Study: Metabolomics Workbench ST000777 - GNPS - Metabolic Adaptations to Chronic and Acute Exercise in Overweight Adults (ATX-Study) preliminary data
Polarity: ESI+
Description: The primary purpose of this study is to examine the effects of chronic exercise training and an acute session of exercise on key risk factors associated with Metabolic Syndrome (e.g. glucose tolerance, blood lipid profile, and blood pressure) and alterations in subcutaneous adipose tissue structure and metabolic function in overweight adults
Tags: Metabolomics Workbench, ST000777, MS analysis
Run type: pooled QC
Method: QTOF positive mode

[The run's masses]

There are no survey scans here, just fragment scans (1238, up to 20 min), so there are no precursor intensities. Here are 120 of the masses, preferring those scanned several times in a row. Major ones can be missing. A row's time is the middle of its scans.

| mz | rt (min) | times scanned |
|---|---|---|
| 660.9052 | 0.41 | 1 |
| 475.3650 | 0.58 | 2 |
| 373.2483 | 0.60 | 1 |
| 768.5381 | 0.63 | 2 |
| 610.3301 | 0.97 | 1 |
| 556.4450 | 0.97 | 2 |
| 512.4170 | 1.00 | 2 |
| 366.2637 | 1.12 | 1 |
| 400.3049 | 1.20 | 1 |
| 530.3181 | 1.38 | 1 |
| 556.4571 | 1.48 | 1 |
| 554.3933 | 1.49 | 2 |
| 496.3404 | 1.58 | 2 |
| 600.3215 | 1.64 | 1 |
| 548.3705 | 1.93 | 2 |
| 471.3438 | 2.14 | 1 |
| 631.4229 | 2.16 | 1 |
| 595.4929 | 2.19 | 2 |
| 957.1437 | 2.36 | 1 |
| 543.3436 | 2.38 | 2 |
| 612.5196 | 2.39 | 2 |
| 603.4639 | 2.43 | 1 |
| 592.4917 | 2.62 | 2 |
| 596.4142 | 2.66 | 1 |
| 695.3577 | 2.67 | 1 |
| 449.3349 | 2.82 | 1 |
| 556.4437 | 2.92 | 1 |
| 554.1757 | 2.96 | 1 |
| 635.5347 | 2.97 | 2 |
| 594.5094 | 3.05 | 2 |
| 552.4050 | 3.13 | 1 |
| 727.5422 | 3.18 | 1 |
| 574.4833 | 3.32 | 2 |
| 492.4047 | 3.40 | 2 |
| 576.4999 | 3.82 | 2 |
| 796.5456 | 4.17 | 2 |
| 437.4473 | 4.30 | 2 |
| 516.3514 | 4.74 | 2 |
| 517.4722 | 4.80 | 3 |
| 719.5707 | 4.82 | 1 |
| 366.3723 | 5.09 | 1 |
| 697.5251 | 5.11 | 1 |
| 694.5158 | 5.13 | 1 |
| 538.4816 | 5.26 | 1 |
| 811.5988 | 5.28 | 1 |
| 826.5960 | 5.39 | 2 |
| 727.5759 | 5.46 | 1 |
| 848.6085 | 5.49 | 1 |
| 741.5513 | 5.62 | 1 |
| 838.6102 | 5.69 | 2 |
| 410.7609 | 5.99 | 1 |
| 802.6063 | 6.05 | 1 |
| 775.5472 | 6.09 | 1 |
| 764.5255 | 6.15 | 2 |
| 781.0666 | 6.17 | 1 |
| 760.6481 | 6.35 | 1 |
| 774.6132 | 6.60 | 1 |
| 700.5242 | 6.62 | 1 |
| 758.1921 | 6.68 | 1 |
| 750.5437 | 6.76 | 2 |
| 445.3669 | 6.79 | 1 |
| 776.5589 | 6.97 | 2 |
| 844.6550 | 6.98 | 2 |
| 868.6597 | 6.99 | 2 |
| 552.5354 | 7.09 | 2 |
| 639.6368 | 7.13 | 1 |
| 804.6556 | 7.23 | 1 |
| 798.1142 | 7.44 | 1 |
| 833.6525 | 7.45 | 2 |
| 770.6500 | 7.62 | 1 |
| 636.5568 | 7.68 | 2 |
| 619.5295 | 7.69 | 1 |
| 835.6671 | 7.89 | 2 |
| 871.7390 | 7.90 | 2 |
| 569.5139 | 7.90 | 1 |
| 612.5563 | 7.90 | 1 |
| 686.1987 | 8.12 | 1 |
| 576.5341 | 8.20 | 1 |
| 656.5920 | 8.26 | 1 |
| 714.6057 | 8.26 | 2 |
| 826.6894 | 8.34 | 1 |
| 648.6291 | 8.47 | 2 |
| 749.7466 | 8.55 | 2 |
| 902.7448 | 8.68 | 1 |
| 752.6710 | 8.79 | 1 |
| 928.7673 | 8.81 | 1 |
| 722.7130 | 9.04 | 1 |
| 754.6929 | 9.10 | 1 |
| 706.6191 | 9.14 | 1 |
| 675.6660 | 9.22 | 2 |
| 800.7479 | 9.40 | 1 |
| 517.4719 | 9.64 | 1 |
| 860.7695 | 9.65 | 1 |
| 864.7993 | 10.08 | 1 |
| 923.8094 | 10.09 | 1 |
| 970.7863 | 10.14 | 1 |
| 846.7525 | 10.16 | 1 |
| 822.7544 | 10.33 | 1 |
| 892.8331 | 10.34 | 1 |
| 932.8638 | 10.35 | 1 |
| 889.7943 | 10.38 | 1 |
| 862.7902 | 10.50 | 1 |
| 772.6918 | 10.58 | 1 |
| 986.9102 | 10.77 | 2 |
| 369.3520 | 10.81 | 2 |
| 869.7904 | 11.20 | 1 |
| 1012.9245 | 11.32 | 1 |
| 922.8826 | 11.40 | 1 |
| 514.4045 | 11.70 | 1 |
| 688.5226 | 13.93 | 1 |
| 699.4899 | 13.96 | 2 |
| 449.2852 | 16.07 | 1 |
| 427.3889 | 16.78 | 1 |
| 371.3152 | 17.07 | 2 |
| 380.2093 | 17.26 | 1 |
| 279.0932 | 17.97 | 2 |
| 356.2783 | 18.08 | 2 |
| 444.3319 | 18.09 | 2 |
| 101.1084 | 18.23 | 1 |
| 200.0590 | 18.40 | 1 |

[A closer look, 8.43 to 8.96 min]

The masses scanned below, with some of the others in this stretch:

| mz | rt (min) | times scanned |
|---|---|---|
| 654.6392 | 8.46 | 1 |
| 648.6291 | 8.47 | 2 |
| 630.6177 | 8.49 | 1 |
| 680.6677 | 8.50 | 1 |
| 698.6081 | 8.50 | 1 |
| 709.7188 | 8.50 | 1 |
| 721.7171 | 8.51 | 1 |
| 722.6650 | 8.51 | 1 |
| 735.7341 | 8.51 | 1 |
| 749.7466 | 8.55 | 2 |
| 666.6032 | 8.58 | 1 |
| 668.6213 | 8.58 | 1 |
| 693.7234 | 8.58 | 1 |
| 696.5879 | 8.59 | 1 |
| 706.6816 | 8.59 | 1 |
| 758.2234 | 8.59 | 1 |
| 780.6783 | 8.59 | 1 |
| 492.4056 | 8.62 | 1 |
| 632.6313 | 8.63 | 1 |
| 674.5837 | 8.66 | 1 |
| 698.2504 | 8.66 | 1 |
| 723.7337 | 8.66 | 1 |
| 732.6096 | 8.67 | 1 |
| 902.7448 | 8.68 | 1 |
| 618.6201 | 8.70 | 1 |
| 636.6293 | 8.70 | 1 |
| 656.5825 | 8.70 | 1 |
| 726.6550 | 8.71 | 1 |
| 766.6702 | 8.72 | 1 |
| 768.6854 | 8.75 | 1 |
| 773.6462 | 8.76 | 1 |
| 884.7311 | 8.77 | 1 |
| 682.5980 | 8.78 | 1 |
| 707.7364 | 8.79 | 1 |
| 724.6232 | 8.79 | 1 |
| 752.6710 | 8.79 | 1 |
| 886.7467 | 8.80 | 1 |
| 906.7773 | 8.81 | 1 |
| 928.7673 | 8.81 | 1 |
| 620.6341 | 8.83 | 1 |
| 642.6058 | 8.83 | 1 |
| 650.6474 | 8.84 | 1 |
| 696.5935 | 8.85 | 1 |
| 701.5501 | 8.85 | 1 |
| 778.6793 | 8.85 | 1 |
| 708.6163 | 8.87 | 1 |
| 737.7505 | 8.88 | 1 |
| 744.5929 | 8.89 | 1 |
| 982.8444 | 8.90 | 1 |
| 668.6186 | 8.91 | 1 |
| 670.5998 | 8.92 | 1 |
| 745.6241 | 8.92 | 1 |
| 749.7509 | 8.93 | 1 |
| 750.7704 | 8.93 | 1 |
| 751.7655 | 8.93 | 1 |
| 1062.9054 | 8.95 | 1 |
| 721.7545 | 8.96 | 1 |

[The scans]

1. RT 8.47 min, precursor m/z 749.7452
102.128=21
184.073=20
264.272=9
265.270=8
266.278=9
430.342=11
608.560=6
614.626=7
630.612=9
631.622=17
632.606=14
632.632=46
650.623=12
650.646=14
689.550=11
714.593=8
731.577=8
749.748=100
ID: By mass alone: 102.128 C6H16N+.

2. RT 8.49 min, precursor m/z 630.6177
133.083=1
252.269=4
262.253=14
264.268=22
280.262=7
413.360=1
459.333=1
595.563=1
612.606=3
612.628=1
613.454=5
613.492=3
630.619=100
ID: Ion formula C42H80NO2+; adduct and structure open. Estimated probability 1.00.
Peak assignments:
- 252.269: C17H34N+
- 262.253: C18H32N+
- 264.268: C18H34N+
- 612.606: C42H78NO+ loss of H2O
- 630.619: precursor

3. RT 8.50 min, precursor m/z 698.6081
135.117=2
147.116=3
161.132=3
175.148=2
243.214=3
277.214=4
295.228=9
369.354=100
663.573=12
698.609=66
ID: C45H80NO4+; most likely C45H76O4 as [M+NH4]+. No structure assigned. Estimated probability 0.99. Likely class: Steroids and steroid derivatives.
Peak assignments:
- 295.228: C18H31O3+
- 369.354: C27H45+
- 663.573: C45H75O3+ loss of H2O + NH3
- 698.609: precursor

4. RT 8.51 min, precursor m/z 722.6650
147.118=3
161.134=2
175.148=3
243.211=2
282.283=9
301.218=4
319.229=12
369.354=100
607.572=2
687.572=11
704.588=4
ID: Formula candidates: C45H88NO5+ 0.61. The first would be C45H84O5 as [M+NH4]+. Under C45H88NO5+: peaks explained: 369.354 C27H45+, 319.229 C20H31O3+.

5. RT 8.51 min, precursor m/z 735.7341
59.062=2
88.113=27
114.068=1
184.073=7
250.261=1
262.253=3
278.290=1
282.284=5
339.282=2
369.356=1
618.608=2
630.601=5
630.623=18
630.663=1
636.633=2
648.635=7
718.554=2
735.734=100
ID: By mass alone: 88.113 C5H14N+, 59.062 C2H7N2+. Formula candidates: C47H95N2O3+ 0.15.

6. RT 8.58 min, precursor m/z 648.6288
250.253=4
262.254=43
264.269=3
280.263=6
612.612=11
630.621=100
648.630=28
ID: Ion formula C42H82NO3+; adduct and structure open. Estimated probability 1.00. Likely class: Sphingolipids.
Peak assignments:
- 250.253: C17H32N+
- 262.254: C18H32N+
- 280.263: C18H34NO+
- 612.612: C42H78NO+ loss of 2 H2O
- 630.621: C42H80NO2+ loss of H2O
- 648.630: precursor

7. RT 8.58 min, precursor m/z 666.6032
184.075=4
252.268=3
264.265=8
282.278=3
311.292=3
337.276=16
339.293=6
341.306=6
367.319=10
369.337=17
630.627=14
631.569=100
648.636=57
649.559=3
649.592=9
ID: C41H80NO5+; most likely C41H76O5 as [M+NH4]+. No structure assigned. Estimated probability 0.92. Likely class: Glycerolipids. This scan alone may not settle the call.
Peak assignments:
- 337.276: C21H37O3+
- 341.306: C21H41O3+
- 369.337: C23H45O3+
- 631.569: C41H75O4+ loss of H2O + NH3

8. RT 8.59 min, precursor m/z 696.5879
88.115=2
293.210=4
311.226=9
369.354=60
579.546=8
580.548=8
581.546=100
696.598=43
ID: Ion formula probably C45H78NO4+.

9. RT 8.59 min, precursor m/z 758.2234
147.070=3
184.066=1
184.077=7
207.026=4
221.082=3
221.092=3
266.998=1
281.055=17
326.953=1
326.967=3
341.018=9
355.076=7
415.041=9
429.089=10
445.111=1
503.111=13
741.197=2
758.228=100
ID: Likely siloxane background ion. Estimated probability 0.95.

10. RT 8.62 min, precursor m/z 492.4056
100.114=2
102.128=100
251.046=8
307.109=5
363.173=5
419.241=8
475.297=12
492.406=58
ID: By mass alone: 102.128 C6H16N+. Formula candidates: C30H54NO4+ 0.11.

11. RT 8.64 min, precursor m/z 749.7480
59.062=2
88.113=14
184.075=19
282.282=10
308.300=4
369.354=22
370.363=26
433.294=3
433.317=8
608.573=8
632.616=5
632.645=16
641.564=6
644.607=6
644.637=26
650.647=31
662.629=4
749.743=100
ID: By mass alone: 88.113 C5H14N+, 59.062 C2H7N2+. Formula candidates: C48H97N2O3+ 0.24.

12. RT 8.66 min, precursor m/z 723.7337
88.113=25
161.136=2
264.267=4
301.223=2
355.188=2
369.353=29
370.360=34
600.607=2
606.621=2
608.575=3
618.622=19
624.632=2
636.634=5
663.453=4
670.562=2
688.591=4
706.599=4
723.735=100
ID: By mass alone: 88.113 C5H14N+. Formula candidates: C46H95N2O3+ 0.20.

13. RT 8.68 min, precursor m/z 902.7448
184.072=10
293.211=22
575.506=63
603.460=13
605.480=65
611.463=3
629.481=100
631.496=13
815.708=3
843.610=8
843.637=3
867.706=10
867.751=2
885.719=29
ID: Ion formula probably C55H100NO8+.
Peak assignments:
- 293.211: C18H29O3+
- 575.506: C37H67O4+
- 605.480: C37H65O6+
- 629.481: C39H65O6+
- 631.496: C39H67O6+
- 867.706: C55H95O7+ loss of H2O + NH3
- 885.719: C55H97O8+ loss of NH3

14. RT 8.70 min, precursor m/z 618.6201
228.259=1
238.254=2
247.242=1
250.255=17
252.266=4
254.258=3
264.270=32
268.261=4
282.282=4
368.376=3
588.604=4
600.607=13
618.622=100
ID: Ion formula C41H80NO2+; adduct and structure open. Estimated probability 1.00. Likely class: Sphingolipids.
Peak assignments:
- 238.254: C16H32N+
- 250.255: C17H32N+
- 264.270: C18H34N+
- 282.282: C18H36NO+
- 600.607: C41H78NO+ loss of H2O
- 618.622: precursor

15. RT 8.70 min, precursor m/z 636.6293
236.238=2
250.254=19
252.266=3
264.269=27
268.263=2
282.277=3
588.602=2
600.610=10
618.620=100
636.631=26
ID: Ion formula C41H82NO3+; adduct and structure open. Estimated probability 1.00. Likely class: Sphingolipids.
Peak assignments:
- 250.254: C17H32N+
- 264.269: C18H34N+
- 600.610: C41H78NO+ loss of 2 H2O
- 618.620: C41H80NO2+ loss of H2O
- 636.631: precursor

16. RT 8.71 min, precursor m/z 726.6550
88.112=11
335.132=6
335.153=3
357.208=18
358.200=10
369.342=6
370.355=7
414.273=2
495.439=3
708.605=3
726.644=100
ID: Ion formula probably C44H88NO6+. This scan alone may not settle the call.

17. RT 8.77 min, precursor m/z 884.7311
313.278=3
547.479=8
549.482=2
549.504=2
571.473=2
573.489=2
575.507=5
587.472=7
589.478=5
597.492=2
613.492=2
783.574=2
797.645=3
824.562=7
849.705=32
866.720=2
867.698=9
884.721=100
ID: Ion formula probably C55H98NO7+. Estimated probability 0.74.
Peak assignments:
- 547.479: C38H61NO+•
- 549.504: C39H65O+
- 571.473: C37H63O4+
- 573.489: C37H65O4+
- 575.507: C37H67O4+
- 587.472: C37H63O5+
- 597.492: C39H65O4+
- 849.705: C55H93O6+ loss of H2O + NH3

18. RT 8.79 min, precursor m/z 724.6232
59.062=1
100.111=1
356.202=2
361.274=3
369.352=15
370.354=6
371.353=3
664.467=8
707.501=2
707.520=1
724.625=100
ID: Likely the lipid CE 20:3;O2 (C47H78O4, [M+NH4]+). Estimated probability 0.73.
Peak assignments:
- 361.274: C23H37O3+
- 369.352: C27H45+
- 371.353: C23H47O3+
- 724.625: precursor

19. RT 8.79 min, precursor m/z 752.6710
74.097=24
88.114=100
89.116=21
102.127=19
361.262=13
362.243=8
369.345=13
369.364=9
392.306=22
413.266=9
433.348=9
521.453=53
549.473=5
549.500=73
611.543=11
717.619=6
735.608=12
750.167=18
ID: Ion formula probably C46H90NO6+. This scan alone may not settle the call.

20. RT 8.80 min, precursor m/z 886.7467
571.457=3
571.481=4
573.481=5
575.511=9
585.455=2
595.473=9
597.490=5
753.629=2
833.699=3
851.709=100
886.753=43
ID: Ion formula C55H100NO7+; adduct and structure open.

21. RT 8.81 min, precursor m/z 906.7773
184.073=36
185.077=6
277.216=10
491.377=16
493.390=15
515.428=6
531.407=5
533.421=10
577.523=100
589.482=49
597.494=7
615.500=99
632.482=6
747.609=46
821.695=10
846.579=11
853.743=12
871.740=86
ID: Mass differences fit H2O + NH3 to 871.740. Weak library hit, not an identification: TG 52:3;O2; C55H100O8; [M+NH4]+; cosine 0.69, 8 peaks.

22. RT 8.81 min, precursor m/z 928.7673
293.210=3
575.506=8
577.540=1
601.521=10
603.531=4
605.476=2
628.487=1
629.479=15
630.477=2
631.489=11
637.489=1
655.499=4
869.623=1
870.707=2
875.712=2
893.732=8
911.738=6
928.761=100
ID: C57H102NO8+; most likely C57H98O8 as [M+NH4]+. No structure assigned. Estimated probability 0.91. Likely class: Glycerolipids.
Peak assignments:
- 575.506: C37H67O4+
- 577.540: C41H69O+
- 601.521: C39H69O4+
- 629.479: C39H65O6+
- 630.477: C38H64NO6+
- 655.499: C41H67O6+
- 875.712: C57H95O6+ loss of 2 H2O + NH3
- 893.732: C57H97O7+ loss of H2O + NH3
- 911.738: C57H99O8+ loss of NH3
- 928.761: precursor

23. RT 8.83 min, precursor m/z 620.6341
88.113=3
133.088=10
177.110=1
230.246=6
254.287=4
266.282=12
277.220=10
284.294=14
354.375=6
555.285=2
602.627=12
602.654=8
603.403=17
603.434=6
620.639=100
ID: Ion formula probably C41H82NO2+.

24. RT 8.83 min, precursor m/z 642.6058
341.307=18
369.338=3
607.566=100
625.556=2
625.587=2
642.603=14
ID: Ion formula probably C39H80NO5+.
Peak assignments:
- 341.307: C21H41O3+
- 607.566: C39H75O4+ loss of H2O + NH3
- 642.603: precursor

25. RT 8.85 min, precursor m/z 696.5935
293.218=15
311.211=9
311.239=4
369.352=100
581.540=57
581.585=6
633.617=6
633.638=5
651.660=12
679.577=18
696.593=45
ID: Ion formula C45H78NO4+; adduct and structure open. Estimated probability 0.97. Likely class: Steroids and steroid derivatives.
Peak assignments:
- 311.239: C22H31O+
- 369.352: C27H45+
- 696.593: precursor

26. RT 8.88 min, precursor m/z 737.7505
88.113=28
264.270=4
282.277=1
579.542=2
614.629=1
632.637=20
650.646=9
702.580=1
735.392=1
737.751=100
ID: By mass alone: 88.113 C5H14N+. Formula candidates: C47H97N2O3+ 0.37.

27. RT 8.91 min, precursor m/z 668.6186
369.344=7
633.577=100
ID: Ion formula C41H82NO5+; adduct and structure open. This scan alone may not settle the call.

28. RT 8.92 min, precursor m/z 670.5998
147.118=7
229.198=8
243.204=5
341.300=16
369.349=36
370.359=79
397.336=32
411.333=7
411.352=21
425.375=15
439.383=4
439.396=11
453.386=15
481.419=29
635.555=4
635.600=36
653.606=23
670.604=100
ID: Ion formula C40H80NO6+; adduct and structure open. This scan alone may not settle the call.

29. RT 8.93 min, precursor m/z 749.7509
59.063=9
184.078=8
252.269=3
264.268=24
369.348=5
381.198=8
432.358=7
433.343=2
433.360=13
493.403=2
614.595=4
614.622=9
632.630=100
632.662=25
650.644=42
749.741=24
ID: Formula candidates: C48H97N2O3+ 0.19.

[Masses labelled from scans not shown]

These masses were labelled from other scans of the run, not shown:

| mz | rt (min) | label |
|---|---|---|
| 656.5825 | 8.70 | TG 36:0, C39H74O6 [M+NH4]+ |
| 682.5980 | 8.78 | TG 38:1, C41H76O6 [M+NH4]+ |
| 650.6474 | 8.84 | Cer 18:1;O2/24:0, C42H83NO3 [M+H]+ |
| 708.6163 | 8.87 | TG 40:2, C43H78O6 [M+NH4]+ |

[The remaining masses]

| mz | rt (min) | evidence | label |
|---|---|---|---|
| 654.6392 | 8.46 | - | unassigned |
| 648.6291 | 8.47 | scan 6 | C42H82NO3+ |
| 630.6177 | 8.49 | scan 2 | C42H80NO2+ |
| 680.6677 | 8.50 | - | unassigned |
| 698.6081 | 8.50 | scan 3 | probably C45H76O4 [M+NH4]+ |
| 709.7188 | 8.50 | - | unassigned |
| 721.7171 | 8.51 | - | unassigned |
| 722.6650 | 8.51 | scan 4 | unassigned |
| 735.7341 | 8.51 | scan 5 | unassigned |
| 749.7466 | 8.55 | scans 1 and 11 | unassigned |
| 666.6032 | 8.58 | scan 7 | probably C41H76O5 [M+NH4]+ |
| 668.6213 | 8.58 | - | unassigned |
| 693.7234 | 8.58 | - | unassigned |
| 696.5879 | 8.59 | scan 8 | tentatively C45H78NO4+ |
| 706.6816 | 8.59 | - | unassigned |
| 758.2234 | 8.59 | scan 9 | probably a siloxane background ion |
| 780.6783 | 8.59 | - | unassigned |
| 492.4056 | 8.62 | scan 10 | unassigned |
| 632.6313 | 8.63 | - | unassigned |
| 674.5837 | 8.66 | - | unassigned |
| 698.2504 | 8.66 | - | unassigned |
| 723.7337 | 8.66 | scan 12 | unassigned |
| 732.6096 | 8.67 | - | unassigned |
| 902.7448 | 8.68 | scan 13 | tentatively C55H100NO8+ |
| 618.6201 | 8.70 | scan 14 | C41H80NO2+ |
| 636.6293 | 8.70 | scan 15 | C41H82NO3+ |
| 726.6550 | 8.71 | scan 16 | tentatively C44H88NO6+ |
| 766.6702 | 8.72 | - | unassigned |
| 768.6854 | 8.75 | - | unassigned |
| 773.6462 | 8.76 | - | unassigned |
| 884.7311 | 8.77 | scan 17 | tentatively C55H98NO7+ |
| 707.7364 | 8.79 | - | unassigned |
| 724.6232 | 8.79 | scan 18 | likely CE 20:3;O2, C47H78O4 [M+NH4]+ |
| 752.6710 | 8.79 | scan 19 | tentatively C46H90NO6+ |
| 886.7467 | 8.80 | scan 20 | probably C55H100NO7+ |
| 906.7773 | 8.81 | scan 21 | unassigned |
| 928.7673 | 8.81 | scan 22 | probably C57H98O8 [M+NH4]+ |
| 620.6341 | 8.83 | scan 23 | tentatively C41H82NO2+ |
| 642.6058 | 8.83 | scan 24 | tentatively C39H80NO5+ |
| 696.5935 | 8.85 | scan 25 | C45H78NO4+ |
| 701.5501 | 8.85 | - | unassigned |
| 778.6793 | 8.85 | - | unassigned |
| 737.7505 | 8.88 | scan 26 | unassigned |
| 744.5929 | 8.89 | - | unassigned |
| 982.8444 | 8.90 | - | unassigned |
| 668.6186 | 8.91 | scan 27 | probably C41H82NO5+ |
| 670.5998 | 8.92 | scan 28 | probably C40H80NO6+ |
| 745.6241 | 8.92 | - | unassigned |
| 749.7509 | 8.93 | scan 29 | unassigned |
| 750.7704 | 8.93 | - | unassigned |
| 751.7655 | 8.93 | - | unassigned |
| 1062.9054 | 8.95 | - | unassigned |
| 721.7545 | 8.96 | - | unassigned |